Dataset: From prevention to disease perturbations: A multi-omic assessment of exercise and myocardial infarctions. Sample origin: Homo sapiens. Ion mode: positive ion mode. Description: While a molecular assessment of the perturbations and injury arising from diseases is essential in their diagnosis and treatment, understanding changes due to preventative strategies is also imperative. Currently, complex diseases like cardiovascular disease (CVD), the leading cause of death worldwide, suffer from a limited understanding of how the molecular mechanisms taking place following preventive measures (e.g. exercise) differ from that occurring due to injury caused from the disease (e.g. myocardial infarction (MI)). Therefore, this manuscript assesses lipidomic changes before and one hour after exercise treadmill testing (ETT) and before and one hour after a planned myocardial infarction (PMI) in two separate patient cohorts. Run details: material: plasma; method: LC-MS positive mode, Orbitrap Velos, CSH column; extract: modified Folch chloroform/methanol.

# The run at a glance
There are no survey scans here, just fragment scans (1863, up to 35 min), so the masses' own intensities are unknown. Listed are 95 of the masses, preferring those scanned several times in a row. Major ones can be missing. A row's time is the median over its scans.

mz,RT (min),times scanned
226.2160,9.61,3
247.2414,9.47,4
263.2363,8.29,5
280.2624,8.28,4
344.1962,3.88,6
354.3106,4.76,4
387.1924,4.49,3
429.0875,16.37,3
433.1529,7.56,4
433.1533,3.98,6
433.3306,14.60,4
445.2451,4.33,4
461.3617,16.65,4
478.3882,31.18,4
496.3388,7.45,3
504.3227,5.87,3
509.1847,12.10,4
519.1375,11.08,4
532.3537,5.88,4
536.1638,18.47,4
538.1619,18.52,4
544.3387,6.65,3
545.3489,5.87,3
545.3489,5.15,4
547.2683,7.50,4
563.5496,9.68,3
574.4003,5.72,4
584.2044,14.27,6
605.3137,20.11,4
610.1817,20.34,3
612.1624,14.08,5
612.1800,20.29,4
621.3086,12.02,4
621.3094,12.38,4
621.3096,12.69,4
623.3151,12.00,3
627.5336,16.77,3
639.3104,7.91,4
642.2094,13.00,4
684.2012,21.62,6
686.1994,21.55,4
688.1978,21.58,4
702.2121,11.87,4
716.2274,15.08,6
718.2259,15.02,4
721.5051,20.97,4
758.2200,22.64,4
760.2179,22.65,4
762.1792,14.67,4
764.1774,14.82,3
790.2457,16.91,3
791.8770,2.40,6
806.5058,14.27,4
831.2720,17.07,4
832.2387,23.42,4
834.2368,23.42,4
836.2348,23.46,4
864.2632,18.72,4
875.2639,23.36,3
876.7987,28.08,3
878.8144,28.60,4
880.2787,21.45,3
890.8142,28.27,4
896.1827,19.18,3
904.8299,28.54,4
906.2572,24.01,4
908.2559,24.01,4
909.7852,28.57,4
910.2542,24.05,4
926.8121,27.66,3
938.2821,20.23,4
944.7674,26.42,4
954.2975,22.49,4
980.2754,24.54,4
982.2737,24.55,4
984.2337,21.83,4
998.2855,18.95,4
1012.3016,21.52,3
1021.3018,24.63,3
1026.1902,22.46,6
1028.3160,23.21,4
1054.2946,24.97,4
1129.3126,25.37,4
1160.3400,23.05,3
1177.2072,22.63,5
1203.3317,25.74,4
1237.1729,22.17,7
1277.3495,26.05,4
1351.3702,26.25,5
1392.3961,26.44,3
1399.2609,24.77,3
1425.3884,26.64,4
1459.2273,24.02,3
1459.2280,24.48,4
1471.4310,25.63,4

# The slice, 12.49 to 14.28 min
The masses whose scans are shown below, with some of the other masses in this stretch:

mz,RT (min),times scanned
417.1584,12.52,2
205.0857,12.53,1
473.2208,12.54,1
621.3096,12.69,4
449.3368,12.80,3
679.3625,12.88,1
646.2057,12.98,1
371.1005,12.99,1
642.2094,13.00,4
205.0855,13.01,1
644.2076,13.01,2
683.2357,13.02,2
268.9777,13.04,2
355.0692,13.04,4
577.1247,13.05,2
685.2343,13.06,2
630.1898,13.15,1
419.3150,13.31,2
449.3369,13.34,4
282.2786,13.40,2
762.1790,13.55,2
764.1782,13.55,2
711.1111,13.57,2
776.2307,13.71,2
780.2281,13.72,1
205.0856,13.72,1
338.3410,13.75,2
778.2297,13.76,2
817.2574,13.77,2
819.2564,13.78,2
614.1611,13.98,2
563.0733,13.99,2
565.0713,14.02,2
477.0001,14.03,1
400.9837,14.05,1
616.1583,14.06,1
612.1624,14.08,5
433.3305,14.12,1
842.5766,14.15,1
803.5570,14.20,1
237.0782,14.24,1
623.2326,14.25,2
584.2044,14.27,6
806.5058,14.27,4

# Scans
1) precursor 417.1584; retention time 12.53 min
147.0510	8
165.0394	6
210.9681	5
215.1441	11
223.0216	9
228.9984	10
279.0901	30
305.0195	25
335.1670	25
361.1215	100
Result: Best ion formula, uncertain: C19H31O6P2+. A better scan would help confirm this. Much of the strong signal is not assigned to this ion.

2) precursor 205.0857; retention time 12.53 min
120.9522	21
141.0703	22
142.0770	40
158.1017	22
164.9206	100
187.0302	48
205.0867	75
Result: Precursor loses CH2O2 + H2O to 141.0703. Low-mass fragments fit 141.0703 C11H9+.

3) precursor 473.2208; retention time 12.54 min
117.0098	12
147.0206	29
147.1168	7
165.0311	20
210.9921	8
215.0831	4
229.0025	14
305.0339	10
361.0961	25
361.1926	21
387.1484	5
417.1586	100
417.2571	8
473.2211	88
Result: Tentative formulas, best first: C23H39O6P2+ 0.32. Precursor loses C4H8 to 417.1586. Low-mass fragments fit 147.1168 C11H15+.

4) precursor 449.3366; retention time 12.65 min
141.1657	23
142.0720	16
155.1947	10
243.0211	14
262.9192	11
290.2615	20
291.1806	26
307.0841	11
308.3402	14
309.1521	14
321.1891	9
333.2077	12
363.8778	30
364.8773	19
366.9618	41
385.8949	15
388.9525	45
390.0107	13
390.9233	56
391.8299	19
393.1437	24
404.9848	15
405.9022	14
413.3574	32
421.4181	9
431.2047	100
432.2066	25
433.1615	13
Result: Best ion formula, uncertain: C26H45N2O4+. A better scan would help confirm this. Much of the strong signal is not assigned to this ion.

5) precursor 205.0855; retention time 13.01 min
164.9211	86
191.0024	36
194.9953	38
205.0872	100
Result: Best ion formula, uncertain: C12H13O3+.

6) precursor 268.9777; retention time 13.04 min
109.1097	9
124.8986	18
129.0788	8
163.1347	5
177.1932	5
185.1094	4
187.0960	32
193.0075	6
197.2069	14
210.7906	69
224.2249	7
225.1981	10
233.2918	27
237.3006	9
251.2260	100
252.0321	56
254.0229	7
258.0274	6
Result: Reads as inorganic or metal-containing ion. A better scan would help confirm this. (p = 0.78)

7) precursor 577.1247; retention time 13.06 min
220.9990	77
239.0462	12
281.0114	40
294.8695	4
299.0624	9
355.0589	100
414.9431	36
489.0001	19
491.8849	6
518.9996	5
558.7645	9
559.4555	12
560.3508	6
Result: Reads as siloxane background ion. A better scan would help confirm this. (p = 0.93)

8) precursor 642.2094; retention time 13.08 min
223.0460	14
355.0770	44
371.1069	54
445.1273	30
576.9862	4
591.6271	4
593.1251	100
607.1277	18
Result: Reads as siloxane background ion. A better scan would help confirm this. (p = 0.93)

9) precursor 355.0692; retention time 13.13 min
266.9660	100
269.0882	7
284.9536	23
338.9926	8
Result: Reads as siloxane background ion. A better scan would help confirm this. (p = 0.93)

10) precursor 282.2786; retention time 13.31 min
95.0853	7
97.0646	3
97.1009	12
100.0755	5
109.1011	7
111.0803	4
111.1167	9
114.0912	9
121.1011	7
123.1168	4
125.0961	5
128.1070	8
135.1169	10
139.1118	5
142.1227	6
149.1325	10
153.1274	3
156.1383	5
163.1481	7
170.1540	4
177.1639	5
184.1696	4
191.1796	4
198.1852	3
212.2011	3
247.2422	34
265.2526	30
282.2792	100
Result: A weak lead: FA 18:1 amide, C18H35NO, [M+H]+. (p = 0.61)

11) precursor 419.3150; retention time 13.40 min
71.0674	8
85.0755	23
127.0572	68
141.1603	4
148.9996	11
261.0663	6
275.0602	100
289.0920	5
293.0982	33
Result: Ion formula C26H43O4+; adduct and structure open. A better scan would help confirm this. Much of the strong signal is not assigned to this ion.

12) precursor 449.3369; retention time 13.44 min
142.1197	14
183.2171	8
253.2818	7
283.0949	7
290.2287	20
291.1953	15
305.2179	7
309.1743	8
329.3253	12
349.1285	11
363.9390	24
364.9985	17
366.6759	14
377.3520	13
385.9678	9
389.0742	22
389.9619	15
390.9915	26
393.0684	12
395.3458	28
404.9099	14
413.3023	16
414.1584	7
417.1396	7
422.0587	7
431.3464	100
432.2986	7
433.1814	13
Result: Best ion formula, uncertain: C26H45N2O4+. A better scan would help confirm this. Much of the strong signal is not assigned to this ion.

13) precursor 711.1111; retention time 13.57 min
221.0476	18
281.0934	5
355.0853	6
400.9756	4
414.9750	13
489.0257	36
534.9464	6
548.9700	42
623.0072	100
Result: Reads as siloxane background ion. A better scan would help confirm this. (p = 0.93)

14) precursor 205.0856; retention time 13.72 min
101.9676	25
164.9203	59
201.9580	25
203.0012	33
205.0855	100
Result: Best ion formula, uncertain: C12H13O3+.

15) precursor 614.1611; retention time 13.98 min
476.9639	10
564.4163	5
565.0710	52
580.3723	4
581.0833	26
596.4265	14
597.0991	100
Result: Reads as siloxane background ion. A better scan would help confirm this. (p = 0.93)

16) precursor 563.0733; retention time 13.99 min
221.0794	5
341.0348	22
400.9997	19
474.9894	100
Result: Reads as inorganic or metal-containing ion. A better scan would help confirm this. (p = 0.78)

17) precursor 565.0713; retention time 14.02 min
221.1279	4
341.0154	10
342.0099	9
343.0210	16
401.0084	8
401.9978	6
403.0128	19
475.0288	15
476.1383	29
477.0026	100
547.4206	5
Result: Reads as siloxane background ion. A better scan would help confirm this. (p = 0.93)

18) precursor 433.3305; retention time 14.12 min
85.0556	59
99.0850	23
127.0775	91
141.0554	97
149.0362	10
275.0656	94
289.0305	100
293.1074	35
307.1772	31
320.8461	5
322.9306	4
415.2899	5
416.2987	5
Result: Best ion formula, uncertain: C27H45O4+. A better scan would help confirm this. Much of the strong signal is not assigned to this ion.

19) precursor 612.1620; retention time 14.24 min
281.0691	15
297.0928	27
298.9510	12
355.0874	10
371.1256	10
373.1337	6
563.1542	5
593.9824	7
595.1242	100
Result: Reads as siloxane background ion. A better scan would help confirm this. (p = 0.93)

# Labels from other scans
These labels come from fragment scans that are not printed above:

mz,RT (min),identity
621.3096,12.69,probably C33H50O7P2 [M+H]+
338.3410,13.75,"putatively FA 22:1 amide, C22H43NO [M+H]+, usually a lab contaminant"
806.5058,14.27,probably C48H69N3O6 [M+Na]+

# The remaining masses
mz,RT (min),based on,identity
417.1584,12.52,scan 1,tentatively C19H31O6P2+ (the spectrum may be mixed)
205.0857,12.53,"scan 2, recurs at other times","unknown (perhaps background, or a peak's tail)"
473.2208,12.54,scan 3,unknown
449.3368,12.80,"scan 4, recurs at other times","tentatively C26H45N2O4+ (the spectrum may be mixed) (perhaps background, or a peak's tail)"
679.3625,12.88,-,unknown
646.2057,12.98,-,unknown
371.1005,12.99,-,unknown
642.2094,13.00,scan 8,probably a siloxane background ion
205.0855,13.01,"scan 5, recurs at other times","tentatively C12H13O3+ (perhaps background, or a peak's tail)"
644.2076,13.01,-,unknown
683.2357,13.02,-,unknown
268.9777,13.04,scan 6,probably an inorganic or metal-containing ion
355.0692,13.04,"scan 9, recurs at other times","probably a siloxane background ion (perhaps background, or a peak's tail)"
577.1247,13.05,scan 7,probably a siloxane background ion
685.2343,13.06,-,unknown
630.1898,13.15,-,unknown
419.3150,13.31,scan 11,probably C26H43O4+ (the spectrum may be mixed)
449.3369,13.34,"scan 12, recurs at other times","tentatively C26H45N2O4+ (the spectrum may be mixed) (perhaps background, or a peak's tail)"
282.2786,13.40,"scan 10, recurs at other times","tentatively FA 18:1 amide, C18H35NO [M+H]+, usually a lab contaminant (perhaps background, or a peak's tail)"
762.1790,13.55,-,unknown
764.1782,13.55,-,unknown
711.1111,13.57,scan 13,probably a siloxane background ion
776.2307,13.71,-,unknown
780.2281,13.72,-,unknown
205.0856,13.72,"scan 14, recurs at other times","tentatively C12H13O3+ (perhaps background, or a peak's tail)"
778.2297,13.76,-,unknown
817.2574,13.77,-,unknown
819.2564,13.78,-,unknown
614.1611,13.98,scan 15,probably a siloxane background ion
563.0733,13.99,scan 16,probably an inorganic or metal-containing ion
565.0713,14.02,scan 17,probably a siloxane background ion
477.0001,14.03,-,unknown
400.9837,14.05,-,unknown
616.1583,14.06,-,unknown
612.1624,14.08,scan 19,probably a siloxane background ion
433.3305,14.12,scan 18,tentatively C27H45O4+ (the spectrum may be mixed)
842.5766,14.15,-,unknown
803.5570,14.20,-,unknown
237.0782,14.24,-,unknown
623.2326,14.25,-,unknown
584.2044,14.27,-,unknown